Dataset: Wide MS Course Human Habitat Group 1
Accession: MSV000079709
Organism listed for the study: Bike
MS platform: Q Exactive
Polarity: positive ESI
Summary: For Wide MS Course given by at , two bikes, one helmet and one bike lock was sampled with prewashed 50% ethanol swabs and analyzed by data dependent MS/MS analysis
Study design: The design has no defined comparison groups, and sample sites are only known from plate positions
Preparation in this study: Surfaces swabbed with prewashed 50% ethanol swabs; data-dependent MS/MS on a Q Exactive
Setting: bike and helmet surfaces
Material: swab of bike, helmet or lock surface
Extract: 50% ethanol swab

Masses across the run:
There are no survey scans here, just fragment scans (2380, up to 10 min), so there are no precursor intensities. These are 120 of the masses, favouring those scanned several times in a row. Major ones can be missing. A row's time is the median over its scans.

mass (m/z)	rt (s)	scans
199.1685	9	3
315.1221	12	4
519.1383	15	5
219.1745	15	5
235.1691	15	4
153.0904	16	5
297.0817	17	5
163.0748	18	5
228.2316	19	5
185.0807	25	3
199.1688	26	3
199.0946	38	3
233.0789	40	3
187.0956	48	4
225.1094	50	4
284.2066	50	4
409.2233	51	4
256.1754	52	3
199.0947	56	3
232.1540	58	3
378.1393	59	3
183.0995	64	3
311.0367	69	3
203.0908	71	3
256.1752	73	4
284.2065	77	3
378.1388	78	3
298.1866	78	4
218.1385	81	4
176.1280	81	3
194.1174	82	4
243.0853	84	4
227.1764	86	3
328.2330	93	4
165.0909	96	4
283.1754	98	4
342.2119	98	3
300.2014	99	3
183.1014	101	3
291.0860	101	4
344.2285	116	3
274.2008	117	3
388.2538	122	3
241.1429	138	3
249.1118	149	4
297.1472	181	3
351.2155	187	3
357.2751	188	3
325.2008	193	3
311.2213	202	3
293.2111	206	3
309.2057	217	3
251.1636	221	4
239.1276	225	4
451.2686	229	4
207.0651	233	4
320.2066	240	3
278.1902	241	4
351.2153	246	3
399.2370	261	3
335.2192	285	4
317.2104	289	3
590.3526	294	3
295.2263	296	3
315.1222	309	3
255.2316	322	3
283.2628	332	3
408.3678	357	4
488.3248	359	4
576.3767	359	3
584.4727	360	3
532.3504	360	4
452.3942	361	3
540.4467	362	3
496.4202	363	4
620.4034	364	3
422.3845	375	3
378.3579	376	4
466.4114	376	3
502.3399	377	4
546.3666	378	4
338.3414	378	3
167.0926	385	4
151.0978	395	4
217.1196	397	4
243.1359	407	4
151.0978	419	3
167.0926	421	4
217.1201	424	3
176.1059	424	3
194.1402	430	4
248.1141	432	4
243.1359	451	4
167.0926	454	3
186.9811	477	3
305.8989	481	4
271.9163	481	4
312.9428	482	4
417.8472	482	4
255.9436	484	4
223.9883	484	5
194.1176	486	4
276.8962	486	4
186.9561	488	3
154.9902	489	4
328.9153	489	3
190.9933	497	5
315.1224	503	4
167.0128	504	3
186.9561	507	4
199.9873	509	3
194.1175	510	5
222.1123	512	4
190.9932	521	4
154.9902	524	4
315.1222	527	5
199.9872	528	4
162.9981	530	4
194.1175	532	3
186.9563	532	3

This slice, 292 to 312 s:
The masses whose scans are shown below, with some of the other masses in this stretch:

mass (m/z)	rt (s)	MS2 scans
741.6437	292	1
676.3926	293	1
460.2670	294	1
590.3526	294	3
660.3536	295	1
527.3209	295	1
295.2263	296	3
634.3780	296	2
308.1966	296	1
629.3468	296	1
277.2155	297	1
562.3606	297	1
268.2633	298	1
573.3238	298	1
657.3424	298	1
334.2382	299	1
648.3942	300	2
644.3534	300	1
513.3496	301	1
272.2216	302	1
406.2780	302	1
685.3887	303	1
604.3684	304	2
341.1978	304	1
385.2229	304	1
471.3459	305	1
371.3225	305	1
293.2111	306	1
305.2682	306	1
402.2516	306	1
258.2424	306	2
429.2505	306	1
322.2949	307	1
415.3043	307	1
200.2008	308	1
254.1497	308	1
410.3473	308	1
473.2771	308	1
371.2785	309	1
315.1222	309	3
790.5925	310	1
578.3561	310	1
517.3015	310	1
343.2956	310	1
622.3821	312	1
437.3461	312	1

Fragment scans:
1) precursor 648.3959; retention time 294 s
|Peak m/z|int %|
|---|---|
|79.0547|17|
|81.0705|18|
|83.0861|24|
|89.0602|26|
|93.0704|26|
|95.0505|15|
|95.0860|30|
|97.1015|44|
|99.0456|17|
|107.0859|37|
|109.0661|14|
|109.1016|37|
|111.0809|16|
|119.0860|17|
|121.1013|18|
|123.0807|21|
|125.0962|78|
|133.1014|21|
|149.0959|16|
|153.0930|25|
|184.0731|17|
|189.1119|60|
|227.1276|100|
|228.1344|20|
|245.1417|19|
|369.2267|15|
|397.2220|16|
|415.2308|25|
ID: Best ion formula, uncertain: C32H58NO12+.

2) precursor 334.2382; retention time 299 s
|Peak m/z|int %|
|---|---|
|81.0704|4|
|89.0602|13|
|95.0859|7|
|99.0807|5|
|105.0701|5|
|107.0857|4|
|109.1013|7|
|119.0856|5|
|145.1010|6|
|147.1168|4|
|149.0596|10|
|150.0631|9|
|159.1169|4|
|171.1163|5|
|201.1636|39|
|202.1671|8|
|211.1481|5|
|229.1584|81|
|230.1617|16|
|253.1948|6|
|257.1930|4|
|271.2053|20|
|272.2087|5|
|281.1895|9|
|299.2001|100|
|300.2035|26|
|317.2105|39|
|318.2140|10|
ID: Peaks explained: 317.2105 C20H29O3+, 299.2001 C20H27O2+, 229.1584 C16H21O+. Best ion formula, uncertain: C20H32NO3+. (p = 0.83)

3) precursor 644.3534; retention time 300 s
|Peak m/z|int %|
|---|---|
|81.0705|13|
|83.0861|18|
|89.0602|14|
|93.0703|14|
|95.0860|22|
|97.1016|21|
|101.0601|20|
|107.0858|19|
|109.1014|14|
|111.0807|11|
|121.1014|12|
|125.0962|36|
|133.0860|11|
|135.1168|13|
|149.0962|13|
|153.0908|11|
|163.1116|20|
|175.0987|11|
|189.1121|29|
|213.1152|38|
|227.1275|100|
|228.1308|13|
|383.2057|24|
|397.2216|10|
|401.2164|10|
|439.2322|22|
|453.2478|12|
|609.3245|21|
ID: Formula candidates: C34H50N3O9+, score 0.09. Low-mass fragments fit 125.0962 C8H13O+, 107.0858 C8H11+, 101.0601 C5H9O2+, 97.1016 C7H13+, 95.0860 C7H11+.

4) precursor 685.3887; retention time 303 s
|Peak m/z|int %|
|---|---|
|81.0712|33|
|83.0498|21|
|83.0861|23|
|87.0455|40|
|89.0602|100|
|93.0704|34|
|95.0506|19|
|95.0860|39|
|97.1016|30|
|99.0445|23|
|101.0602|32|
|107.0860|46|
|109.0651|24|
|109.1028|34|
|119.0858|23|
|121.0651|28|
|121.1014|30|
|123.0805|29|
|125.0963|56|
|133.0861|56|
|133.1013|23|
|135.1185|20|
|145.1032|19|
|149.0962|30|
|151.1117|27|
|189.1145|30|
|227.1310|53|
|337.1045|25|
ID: Low-mass fragments fit 133.0861 C6H13O3+, 125.0963 C8H13O+, 107.0860 C8H11+, 95.0860 C7H11+, 89.0602 C4H9O2+. Often a marker: 133.0861 (polyethylene glycol unit), 89.0602 (polyethylene glycol unit); isomers are possible.

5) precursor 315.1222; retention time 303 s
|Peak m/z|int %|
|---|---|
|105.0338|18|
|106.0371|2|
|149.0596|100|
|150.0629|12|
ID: Likely Diethylene glycol dibenzoate, O=C(OCCOCCOC(=O)c1ccccc1)c1ccccc1 or a close isomer (C18H18O5, [M+H]+). (p = 0.89).
Candidates for C18H18O5 [M+H]+, with the chance of each:
Diethylene glycol dibenzoate, O=C(OCCOCCOC(=O)c1ccccc1)c1ccccc1: 42%
not listed: 58%

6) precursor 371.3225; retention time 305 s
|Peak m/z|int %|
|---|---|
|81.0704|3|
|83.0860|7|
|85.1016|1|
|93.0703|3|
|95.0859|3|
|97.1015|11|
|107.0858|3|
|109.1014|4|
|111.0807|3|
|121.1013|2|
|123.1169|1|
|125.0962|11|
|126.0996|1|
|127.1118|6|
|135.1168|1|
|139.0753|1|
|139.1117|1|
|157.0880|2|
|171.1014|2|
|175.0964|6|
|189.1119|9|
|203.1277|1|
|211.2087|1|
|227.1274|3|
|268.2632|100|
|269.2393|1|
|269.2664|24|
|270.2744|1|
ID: Low-mass fragments fit 127.1118 C8H15O+, 125.0962 C8H13O+, 97.1015 C7H13+, 83.0860 C6H11+.

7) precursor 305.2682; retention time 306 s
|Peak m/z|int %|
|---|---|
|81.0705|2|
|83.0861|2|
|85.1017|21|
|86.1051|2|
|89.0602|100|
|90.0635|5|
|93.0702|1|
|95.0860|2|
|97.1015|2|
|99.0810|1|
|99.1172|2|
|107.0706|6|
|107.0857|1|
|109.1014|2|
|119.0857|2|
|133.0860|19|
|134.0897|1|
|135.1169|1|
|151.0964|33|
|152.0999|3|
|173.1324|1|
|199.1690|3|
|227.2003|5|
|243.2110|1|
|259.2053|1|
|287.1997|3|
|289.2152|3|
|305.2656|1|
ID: Likely 2-[2-(2-undecoxyethoxy)ethoxy]ethanol, CCCCCCCCCCCOCCOCCOCCO or a close isomer (C17H36O4, [M+H]+). (p = 0.70)

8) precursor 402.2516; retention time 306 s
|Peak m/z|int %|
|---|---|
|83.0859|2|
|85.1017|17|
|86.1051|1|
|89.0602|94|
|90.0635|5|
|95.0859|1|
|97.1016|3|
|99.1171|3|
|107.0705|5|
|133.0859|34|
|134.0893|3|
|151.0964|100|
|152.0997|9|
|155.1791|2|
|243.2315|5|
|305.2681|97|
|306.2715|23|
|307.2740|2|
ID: Likely formula C17H36O7S ([M+NH4]+, ion C17H40NO7S+). (p = 0.71).
Candidates for C17H36O7S [M+NH4]+, with the chance of each:
2-[2-(2-undecoxyethoxy)ethoxy]ethyl hydrogen sulfate, CCCCCCCCCCCOCCOCCOCCOS(=O)(=O)O: 38%
not listed: 62%

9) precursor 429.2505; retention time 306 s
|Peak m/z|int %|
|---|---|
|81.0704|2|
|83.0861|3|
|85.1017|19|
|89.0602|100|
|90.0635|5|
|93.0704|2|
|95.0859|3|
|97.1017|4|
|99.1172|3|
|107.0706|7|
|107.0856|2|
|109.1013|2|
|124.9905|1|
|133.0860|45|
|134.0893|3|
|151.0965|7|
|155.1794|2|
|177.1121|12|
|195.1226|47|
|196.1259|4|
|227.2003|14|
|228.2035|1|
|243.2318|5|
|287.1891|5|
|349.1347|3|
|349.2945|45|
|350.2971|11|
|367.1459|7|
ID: Fragment formulas: 195.1226 C8H19O5+, 89.0602 C4H9O2+. Best ion formula, uncertain: C19H41O8S+. (p = 0.61).
Candidates for C19H40O8S [M+H]+, with the chance of each:
CCCCCCCCCCCOCCOCCOCCOCCOS(=O)(=O)O: 38%
not listed: 62%

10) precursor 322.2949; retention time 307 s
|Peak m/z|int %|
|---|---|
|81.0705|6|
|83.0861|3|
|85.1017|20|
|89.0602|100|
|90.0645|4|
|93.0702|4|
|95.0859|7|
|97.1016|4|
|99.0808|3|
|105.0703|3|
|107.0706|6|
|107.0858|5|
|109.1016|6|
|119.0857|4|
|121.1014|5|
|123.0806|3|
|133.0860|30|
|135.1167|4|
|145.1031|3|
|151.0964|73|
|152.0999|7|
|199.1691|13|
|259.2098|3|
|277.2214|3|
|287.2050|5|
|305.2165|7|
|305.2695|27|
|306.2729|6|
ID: Comes out with scan 7, and the two masses fit one molecule, C17H36O4, as [M+H]+ there and [M+NH4]+ here. [M+NH4]+ of C17H36O4; a weak lead is 2-[2-(2-undecoxyethoxy)ethoxy]ethanol, CCCCCCCCCCCOCCOCCOCCO or something close to it. (p = 0.66) Class: Organooxygen compounds.

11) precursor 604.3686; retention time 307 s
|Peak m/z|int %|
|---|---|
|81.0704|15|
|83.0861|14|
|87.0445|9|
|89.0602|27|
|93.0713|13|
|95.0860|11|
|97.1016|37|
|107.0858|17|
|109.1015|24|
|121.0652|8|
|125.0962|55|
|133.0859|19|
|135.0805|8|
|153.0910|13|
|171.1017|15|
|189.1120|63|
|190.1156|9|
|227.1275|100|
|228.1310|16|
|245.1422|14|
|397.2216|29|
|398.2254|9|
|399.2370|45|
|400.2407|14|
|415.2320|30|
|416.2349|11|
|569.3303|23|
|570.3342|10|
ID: Best ion formula, uncertain: C30H54NO11+.

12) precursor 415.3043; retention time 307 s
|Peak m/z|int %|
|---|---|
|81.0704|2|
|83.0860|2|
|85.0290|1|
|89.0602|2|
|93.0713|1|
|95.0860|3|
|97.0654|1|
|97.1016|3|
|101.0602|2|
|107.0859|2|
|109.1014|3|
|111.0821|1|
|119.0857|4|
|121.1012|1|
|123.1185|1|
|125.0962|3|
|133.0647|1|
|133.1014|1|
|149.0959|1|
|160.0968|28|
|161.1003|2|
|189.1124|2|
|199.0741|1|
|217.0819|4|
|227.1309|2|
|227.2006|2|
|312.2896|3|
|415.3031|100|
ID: Best ion formula, uncertain: C21H44NaO6+. Another ion of the same compound would help confirm this.

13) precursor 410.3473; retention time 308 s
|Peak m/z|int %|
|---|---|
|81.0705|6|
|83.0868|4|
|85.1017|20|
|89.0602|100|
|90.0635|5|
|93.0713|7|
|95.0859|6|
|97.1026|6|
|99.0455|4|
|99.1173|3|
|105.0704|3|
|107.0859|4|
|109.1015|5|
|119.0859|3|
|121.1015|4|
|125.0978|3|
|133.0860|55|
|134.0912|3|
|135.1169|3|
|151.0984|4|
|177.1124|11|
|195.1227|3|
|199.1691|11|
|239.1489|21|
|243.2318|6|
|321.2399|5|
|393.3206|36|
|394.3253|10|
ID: Peaks explained: 393.3206 C21H45O6+, 239.1489 C10H23O6+. [M+NH4]+ of C21H44O6; a weak lead is 2-[2-[2-[2-(2-undecoxyethoxy)ethoxy]ethoxy]ethoxy]ethanol, CCCCCCCCCCCOCCOCCOCCOCCOCCO or something close to it. (p = 0.63)

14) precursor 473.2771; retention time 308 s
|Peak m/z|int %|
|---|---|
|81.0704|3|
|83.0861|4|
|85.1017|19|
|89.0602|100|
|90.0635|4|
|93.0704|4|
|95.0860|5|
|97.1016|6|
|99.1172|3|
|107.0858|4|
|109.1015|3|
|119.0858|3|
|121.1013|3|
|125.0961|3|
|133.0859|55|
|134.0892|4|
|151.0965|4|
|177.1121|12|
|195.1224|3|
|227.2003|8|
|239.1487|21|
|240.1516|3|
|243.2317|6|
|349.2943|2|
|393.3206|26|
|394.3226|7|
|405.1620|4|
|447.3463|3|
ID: Losses from the precursor: SO3 to 393.3206. Low-mass fragments fit 133.0859 C6H13O3+, 97.1016 C7H13+, 95.0860 C7H11+, 89.0602 C4H9O2+, 85.1017 C6H13+. Often a marker: 133.0859 (polyethylene glycol unit), 89.0602 (polyethylene glycol unit); isomers are possible.

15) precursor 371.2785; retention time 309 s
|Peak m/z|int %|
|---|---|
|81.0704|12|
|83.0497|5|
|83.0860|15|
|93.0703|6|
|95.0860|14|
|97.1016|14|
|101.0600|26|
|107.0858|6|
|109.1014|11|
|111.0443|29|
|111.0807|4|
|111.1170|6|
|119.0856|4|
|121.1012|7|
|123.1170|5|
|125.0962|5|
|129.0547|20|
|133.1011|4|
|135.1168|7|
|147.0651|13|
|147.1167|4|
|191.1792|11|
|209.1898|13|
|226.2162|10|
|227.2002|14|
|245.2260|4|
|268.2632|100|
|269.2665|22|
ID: Best ion formula, uncertain: C21H39O5+. Another ion of the same compound would help confirm this. (p = 0.70)

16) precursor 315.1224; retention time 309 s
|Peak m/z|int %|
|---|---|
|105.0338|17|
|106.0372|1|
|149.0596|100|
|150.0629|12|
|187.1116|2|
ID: Assigned ions: 149.0596 C9H9O2+, 105.0338 C7H5O+. Likely Diethylene glycol dibenzoate, O=C(OCCOCCOC(=O)c1ccccc1)c1ccccc1 or a close isomer (C18H18O5, [M+H]+). (p = 0.89).
Candidates for C18H18O5 [M+H]+, with the chance of each:
Diethylene glycol dibenzoate, O=C(OCCOCCOC(=O)c1ccccc1)c1ccccc1: 42%
not listed: 58%

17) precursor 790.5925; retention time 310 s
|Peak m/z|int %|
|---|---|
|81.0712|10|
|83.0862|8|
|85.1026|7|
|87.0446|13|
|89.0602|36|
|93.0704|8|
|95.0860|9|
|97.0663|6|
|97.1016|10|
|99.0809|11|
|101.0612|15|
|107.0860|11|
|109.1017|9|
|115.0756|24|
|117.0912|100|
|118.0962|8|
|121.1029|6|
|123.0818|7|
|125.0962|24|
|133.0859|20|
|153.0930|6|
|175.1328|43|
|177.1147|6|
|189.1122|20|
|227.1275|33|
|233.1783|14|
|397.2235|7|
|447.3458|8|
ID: Low-mass fragments fit 133.0859 C6H13O3+, 125.0962 C8H13O+, 117.0912 C6H13O2+, 115.0756 C6H11O2+, 89.0602 C4H9O2+. Often a marker: 133.0859 (polyethylene glycol unit), 89.0602 (polyethylene glycol unit); isomers are possible.

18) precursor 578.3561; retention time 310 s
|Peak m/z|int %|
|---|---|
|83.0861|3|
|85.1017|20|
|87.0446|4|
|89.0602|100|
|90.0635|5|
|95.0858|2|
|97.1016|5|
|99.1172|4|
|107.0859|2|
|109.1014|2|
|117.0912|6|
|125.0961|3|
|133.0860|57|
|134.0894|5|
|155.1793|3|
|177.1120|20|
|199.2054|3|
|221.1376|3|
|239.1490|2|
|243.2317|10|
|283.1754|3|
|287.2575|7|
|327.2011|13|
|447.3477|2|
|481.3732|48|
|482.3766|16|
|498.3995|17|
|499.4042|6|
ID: [M+NH4]+ of C25H52O11S; a weak lead is CCCCCCCCCCCOCCOCCOCCOCCOCCOCCOCCOS(=O)(=O)O or something close to it. (p = 0.51) Class: Organic sulfuric acids and derivatives.

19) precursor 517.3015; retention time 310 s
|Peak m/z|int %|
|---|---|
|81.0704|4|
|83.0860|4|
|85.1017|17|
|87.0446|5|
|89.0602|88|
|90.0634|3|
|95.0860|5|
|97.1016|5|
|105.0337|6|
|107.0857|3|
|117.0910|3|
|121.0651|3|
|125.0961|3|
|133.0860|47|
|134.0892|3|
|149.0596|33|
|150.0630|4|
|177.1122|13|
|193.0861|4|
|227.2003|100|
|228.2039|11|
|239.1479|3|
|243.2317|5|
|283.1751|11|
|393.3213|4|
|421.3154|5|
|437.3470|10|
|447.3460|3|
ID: Best ion formula, uncertain: C23H49O10S+. Another ion of the same compound would help confirm this. (p = 0.57)

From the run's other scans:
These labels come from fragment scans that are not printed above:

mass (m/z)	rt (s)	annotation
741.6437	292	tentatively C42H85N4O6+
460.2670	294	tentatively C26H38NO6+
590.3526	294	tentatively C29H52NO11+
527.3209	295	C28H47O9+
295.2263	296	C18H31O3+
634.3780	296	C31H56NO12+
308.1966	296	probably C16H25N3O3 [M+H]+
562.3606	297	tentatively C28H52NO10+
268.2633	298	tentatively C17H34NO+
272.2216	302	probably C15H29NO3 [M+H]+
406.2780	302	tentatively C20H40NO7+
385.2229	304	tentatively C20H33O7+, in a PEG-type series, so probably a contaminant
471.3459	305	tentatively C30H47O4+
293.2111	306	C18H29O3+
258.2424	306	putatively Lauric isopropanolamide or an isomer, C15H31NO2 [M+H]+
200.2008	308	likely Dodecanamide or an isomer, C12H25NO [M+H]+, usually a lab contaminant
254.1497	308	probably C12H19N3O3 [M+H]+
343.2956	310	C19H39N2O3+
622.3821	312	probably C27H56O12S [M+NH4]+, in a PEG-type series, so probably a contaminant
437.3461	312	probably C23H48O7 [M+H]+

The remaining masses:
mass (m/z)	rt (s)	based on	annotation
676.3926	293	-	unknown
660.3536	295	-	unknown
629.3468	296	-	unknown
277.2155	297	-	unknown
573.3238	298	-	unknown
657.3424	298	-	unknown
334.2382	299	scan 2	tentatively C20H32NO3+
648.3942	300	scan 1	tentatively C32H58NO12+
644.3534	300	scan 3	unknown
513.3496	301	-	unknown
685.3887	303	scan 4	unknown
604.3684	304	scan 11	tentatively C30H54NO11+
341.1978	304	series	probably an ethoxylated polymer, in a series 44.026 Da apart in neutral mass
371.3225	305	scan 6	unknown
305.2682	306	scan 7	likely 2-[2-(2-undecoxyethoxy)ethoxy]ethanol or an isomer, C17H36O4 [M+H]+, usually a lab contaminant
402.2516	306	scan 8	probably C17H36O7S [M+NH4]+, in a PEG-type series, so probably a contaminant
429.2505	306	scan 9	tentatively C19H41O8S+, in a PEG-type series, so probably a contaminant
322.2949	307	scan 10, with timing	probably [M+NH4]+ of the molecule that gives 305.2682 (likely 2-[2-(2-undecoxyethoxy)ethoxy]ethanol or an isomer), usually a lab contaminant
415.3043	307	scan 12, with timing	probably [M+Na]+ of the molecule that gives 410.3473 (C21H44O6), usually a lab contaminant
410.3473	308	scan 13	tentatively 2-[2-[2-[2-(2-undecoxyethoxy)ethoxy]ethoxy]ethoxy]ethanol or an isomer, C21H44O6 [M+NH4]+, usually a lab contaminant
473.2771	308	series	probably an ethoxylated polymer, in a series 44.026 Da apart in neutral mass
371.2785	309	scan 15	tentatively C21H39O5+
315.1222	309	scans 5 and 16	likely Diethylene glycol dibenzoate or an isomer, C18H18O5 [M+H]+, usually a lab contaminant
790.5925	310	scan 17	unknown
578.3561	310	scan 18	tentatively CCCCCCCCCCCOCCOCCOCCOCCOCCOCCOCCOS(=O)(=O)O or an isomer, C25H52O11S [M+NH4]+, usually a lab contaminant
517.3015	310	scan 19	tentatively C23H49O10S+, in a PEG-type series, so probably a contaminant

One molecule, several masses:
- At 306 s, 2 masses probably come from one molecule, likely 2-[2-(2-undecoxyethoxy)ethoxy]ethanol or an isomer (C17H36O4), usually a lab contaminant: 305.2682 [M+H]+ and 322.2949 [M+NH4]+.
- At 308 s, 2 masses probably come from one molecule, tentatively 2-[2-[2-[2-(2-undecoxyethoxy)ethoxy]ethoxy]ethoxy]ethanol or an isomer (C21H44O6), usually a lab contaminant: 410.3473 [M+NH4]+ and 415.3043 [M+Na]+.